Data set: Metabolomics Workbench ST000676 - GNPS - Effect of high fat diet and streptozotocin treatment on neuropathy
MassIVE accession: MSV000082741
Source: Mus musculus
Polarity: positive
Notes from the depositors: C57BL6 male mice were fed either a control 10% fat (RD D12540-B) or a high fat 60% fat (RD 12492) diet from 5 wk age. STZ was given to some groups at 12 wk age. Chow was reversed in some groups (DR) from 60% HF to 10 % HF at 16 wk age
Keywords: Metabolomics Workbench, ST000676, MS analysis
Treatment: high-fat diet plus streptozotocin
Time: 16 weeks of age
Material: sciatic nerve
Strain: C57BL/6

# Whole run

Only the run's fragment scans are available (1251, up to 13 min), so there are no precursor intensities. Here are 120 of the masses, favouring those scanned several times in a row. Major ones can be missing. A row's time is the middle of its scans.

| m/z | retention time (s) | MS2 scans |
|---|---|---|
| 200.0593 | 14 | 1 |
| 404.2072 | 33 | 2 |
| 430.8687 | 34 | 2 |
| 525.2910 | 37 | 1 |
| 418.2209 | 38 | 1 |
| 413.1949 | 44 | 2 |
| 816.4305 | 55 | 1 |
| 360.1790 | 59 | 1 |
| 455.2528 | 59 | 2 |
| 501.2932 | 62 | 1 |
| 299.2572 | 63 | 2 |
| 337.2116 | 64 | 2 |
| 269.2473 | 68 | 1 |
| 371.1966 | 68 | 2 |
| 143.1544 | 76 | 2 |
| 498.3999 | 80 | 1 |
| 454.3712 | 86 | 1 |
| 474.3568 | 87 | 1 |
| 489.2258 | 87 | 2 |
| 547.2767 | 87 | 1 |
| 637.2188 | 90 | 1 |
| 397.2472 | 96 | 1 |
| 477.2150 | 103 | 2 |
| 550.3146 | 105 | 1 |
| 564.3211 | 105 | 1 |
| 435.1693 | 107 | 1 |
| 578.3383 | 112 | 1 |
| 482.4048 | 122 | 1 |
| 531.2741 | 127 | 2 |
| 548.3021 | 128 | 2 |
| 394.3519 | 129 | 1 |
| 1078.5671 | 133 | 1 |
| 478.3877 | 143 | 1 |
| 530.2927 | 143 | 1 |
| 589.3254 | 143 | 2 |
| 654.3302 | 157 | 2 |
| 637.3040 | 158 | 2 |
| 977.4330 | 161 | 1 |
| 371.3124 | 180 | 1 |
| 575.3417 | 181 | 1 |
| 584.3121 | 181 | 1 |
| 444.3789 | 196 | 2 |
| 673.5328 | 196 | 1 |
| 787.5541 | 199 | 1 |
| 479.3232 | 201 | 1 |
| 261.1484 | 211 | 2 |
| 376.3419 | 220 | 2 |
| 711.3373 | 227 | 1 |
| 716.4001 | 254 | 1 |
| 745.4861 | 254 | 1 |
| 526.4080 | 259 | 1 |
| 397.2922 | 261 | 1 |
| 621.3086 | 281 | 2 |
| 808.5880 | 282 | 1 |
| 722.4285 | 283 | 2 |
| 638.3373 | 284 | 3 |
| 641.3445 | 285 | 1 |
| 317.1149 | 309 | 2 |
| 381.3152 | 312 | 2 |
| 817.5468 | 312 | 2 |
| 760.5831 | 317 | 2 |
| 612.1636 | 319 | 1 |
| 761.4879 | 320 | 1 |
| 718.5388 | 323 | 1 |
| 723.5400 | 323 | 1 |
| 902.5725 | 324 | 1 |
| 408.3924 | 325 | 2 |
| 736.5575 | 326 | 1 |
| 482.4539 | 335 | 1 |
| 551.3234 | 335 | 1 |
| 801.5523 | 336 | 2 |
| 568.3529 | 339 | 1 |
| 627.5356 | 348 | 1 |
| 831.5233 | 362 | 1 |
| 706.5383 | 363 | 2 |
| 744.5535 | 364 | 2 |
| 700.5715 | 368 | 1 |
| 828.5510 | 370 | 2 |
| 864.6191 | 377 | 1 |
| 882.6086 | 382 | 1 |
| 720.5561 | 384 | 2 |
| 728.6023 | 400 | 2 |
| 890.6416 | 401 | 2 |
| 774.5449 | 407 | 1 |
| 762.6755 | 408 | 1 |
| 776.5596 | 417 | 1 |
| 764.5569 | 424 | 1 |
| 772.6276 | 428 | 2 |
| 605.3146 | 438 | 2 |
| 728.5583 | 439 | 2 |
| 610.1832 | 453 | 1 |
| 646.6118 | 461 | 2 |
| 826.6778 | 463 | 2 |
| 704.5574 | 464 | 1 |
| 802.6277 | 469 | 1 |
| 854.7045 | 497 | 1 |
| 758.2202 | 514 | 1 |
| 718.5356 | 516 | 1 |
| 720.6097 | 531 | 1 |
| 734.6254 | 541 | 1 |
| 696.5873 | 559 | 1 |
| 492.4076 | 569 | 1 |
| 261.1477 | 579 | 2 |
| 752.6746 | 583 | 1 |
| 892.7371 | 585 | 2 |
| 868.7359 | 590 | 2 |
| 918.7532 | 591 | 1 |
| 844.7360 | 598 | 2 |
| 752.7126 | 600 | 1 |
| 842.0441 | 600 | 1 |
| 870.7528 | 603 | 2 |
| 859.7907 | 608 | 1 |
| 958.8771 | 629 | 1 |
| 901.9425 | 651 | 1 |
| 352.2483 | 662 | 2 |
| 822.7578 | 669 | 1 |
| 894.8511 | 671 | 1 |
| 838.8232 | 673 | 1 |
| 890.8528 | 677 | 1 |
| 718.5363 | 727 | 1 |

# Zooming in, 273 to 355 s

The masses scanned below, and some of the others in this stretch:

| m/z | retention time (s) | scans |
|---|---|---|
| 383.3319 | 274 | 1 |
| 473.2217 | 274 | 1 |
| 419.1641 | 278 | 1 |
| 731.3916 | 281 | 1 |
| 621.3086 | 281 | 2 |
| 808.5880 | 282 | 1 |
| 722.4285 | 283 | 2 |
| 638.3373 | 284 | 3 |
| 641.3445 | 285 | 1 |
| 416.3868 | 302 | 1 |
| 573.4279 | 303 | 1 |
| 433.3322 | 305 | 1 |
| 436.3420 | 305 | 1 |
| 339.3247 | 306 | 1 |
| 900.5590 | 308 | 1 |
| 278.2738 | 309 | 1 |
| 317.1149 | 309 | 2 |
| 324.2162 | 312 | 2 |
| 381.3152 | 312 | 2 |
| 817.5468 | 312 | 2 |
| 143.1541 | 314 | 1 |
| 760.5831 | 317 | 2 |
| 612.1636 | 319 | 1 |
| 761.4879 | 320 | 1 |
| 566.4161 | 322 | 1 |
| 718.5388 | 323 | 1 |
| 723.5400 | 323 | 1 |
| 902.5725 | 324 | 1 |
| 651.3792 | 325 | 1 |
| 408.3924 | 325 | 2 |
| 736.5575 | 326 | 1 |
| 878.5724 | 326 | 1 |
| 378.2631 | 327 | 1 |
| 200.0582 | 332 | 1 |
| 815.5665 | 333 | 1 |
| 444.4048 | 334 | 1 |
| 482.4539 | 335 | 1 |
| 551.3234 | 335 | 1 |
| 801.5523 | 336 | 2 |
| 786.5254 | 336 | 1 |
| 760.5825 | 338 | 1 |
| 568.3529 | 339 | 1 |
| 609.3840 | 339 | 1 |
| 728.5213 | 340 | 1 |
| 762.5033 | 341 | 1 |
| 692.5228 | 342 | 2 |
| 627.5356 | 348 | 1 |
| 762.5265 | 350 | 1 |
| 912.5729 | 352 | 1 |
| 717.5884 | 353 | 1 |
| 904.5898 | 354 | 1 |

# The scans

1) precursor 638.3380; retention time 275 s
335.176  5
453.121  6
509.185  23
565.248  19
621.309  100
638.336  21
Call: Best ion formula, uncertain: C33H54NO7P2+.
Peak formulas, by exact mass:
- 638.336 precursor
- 621.309 C33H51O7P2+ (loss of NH3)
- 565.248 C29H43O7P2+ (loss of C4H11N)
- 509.185 C25H35O7P2+
- 453.121 C21H27O7P2+
Chance of each structure for C33H50O7P2 [M+NH4]+:
- CC(C)(C)c1ccc(OP2OCC3(CO2)COP(=O)(Oc2ccc(C(C)(C)C)cc2C(C)(C)C)OC3)c(C(C)(C)C)c1 0.39
- something else 0.61

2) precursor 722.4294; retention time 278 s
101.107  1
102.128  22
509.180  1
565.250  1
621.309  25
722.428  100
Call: Ion C41H53FN9O2+; neutral C41H52FN9O2, RDBE 20; structure open.
Peak formulas, by exact mass:
- 722.428 precursor
- 621.309 C35H38FN8O2+
- 565.250 C31H30FN8O2+
- 509.180 C27H22FN8O2+
- 102.128 C6H16N+
- 101.107 C5H13N2+

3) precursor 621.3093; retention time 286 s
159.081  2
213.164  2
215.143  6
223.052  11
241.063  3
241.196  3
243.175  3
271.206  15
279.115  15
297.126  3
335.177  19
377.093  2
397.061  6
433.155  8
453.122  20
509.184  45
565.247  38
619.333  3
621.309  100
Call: Likely formula C33H50O7P2 ([M+H]+, ion C33H51O7P2+).
Peak formulas, by exact mass:
- 621.309 precursor
- 565.247 C29H43O7P2+ (loss of C4H8)
- 509.184 C25H35O7P2+
- 453.122 C21H27O7P2+
- 433.155 C19H31O7P2+
- 397.061 C17H19O7P2+
- 377.093 C15H23O7P2+
- 271.206 C19H27O+
- 243.175 C17H23O+
- 241.196 C18H25+
- 241.063 C11H14O4P+
- 223.052 C11H12O3P+
- 215.143 C15H19O+
- 213.164 C16H21+
- 159.081 C11H11O+

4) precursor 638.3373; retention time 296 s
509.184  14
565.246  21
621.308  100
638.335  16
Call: Comes out with scan 3, and the two masses fit one molecule, C33H50O7P2, as [M+H]+ there and [M+NH4]+ here. The ion is then C33H54NO7P2+.
Peak formulas, by exact mass:
- 638.335 precursor
- 621.308 C33H51O7P2+ (loss of NH3)
- 565.246 C29H43O7P2+ (loss of C4H11N)
- 509.184 C25H35O7P2+
Chance of each structure for C33H50O7P2 [M+NH4]+:
- CC(C)(C)c1ccc(OP2OCC3(CO2)COP(=O)(Oc2ccc(C(C)(C)C)cc2C(C)(C)C)OC3)c(C(C)(C)C)c1 0.39
- something else 0.61

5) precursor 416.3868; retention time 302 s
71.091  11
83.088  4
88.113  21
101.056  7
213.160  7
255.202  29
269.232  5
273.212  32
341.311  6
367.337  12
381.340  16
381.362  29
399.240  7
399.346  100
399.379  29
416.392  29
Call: Best ion formula, uncertain: C28H50NO+. A better scan would help confirm this.

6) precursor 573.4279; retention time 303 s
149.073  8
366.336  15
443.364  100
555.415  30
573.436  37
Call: Likely formula C31H60N2O5S ([M+H]+, ion C31H61N2O5S+).
Peak formulas, by exact mass:
- 573.436 precursor
- 555.415 C31H59N2O4S+ (loss of H2O)
- 366.336 C23H44NO2+
- 149.073 C5H13N2OS+
Chance of each structure for C31H60N2O5S [M+H]+:
- CCCCCCCCCCCCCCCCCCCC(=O)SCCNC(=O)CCNC(=O)C(O)C(C)(C)CO (in silico) 0.21
- something else 0.79

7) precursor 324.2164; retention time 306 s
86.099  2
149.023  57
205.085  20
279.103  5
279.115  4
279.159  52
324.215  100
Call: Ion formula C18H30NO4+; adduct and structure open. A better scan would help confirm this.
Peak formulas, by exact mass:
- 324.215 precursor
- 279.159 C16H23O4+ (loss of C2H7N)
- 149.023 C8H5O3+

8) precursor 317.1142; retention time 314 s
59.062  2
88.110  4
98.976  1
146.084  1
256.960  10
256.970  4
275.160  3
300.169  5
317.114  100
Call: Ion formula C16H22KO4+; adduct and structure open. This ion alone may not settle the call.

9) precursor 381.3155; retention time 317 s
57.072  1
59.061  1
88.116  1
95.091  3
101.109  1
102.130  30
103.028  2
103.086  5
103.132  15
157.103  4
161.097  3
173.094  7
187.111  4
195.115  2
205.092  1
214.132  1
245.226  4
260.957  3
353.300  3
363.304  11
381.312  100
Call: Precursor loses H2O to 363.304. By mass alone: 103.086 C4H11N2O+. No formula scored well. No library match.

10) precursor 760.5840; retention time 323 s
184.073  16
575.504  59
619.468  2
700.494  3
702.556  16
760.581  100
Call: Best ion formula, uncertain: C42H83NO8P+.
Peak formulas, by exact mass:
- 760.581 precursor
- 619.468 C34H68O7P+
- 575.504 C37H67O4+
- 184.073 C5H15NO4P+

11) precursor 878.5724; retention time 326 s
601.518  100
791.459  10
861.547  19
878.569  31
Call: Likely formula C45H81O13P ([M+NH4]+, ion C45H85NO13P+). Likely class: Glycerophospholipids.
Peak formulas, by exact mass:
- 878.569 precursor
- 861.547 C45H82O13P+ (loss of NH3)
- 601.518 C39H69O4+

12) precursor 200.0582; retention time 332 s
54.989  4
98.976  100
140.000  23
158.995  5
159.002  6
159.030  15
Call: Likely calcium adduct ion: CaC7H14NO3+.

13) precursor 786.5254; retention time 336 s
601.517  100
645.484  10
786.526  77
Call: Fragments are those of a phosphatidylserine. Mass fits PS 36:3, C42H76NO10P, as [M+H]+.
Peak formulas, by exact mass:
- 786.526 precursor
- 645.484 C36H70O7P+
- 601.517 C39H69O4+

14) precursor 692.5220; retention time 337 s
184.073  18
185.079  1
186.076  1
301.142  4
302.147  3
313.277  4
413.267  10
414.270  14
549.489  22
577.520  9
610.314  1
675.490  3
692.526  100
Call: Level 3: PC 29:0 | C37H74NO8P | [M+H]+. Only the total of carbons and double bonds is known.
Peak formulas, by exact mass:
- 692.526 precursor
- 675.490 C37H72O8P+ (loss of NH3)
- 549.489 C35H65O4+
- 413.267 C19H42O7P+
- 313.277 C22H35N+•
- 184.073 C5H15NO4P+

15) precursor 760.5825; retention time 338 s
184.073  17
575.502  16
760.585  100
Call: Lipid PC 34:1 (C42H82NO8P, [M+H]+); chains and positions are not fixed.
Peak formulas, by exact mass:
- 760.585 precursor
- 575.502 C37H67O4+
- 184.073 C5H15NO4P+

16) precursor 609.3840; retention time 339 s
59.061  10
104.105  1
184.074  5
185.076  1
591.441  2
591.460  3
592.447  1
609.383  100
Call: Best ion formula, uncertain: C36H54N2O4P+. This ion alone may not settle the call.
Peak formulas, by exact mass:
- 609.383 precursor
- 184.074 C5H15NO4P+
- 59.061 C2H7N2+

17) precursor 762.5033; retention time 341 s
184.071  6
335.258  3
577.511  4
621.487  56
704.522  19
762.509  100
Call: Ion formula C43H73NO8P+; adduct and structure open.
Peak formulas, by exact mass:
- 762.509 precursor
- 621.487 C41H65O4+
- 335.258 C21H35O3+

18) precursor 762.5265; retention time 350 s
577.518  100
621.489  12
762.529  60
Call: Likely formula C40H76NO10P ([M+H]+, ion C40H77NO10P+). Likely class: Glycerophospholipids.
Peak formulas, by exact mass:
- 762.529 precursor
- 577.518 C37H69O4+

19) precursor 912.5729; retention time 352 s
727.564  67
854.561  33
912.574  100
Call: Ion formula C52H83NO10P+; adduct and structure open.

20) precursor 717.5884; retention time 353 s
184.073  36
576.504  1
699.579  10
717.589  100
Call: Likely formula C40H81N2O6P ([M+H]+, ion C40H82N2O6P+).
Peak formulas, by exact mass:
- 717.589 precursor
- 699.579 C40H80N2O5P+ (loss of H2O)
- 184.073 C5H15NO4P+

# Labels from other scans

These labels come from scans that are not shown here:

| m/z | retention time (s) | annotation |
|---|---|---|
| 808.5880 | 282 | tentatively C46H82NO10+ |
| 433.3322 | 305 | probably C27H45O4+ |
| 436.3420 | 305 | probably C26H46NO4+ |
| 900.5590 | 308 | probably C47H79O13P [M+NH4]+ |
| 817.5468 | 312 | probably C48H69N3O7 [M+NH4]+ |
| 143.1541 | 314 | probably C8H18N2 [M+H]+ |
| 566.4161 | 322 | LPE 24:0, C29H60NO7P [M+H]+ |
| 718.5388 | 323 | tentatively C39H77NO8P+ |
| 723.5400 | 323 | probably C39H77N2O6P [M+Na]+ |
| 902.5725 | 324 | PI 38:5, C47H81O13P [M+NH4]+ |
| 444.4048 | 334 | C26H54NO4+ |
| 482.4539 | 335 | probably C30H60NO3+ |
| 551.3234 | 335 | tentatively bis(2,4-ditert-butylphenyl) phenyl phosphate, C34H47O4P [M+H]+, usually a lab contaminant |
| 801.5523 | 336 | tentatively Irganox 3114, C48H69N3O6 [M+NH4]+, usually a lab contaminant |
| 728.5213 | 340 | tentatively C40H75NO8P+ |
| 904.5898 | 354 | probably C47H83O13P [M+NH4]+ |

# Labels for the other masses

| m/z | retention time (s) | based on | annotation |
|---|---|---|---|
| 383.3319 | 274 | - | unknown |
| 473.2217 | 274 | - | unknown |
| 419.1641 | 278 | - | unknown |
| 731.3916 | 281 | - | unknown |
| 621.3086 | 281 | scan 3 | probably C33H50O7P2 [M+H]+ |
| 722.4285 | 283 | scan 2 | C41H53FN9O2+ |
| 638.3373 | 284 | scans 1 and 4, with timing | probably [M+NH4]+ of the molecule that gives 621.3086 (C33H50O7P2) |
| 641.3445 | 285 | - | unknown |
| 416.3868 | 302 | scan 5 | tentatively C28H50NO+ |
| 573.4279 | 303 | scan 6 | probably C31H60N2O5S [M+H]+ |
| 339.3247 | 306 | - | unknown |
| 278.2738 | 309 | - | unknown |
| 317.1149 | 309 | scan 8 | probably C16H22KO4+ |
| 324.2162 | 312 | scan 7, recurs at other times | probably C18H30NO4+ (perhaps background, or a peak's tail) |
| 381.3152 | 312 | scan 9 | unknown |
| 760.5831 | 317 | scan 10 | tentatively C42H83NO8P+ |
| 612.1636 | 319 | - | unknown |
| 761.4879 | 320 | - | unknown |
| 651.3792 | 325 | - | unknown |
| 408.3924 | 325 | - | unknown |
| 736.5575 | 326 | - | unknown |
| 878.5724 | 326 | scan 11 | probably C45H81O13P [M+NH4]+ |
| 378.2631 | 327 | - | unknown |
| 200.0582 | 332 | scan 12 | probably a calcium adduct ion |
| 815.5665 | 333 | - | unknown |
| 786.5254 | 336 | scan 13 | PS 36:3, C42H76NO10P [M+H]+ |
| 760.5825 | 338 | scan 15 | PC 34:1, C42H82NO8P [M+H]+ |
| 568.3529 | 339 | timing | probably [M+NH4]+ of the molecule that gives 551.3234 (tentatively bis(2,4-ditert-butylphenyl) phenyl phosphate), usually a lab contaminant |
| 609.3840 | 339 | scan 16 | tentatively C36H54N2O4P+ |
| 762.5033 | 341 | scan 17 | C43H73NO8P+ |
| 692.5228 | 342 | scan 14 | PC 29:0, C37H74NO8P [M+H]+ |
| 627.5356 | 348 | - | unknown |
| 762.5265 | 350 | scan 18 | probably C40H76NO10P [M+H]+ |
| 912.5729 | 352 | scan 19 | C52H83NO10P+ |
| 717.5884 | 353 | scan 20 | probably C40H81N2O6P [M+H]+ |

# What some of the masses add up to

- At 281 s, 2 masses probably come from one molecule, C33H50O7P2: 621.3086 [M+H]+ and 638.3373 [M+NH4]+.
- At 335 s, 2 masses probably come from one molecule, tentatively bis(2,4-ditert-butylphenyl) phenyl phosphate (C34H47O4P), usually a lab contaminant: 551.3234 [M+H]+ and 568.3529 [M+NH4]+.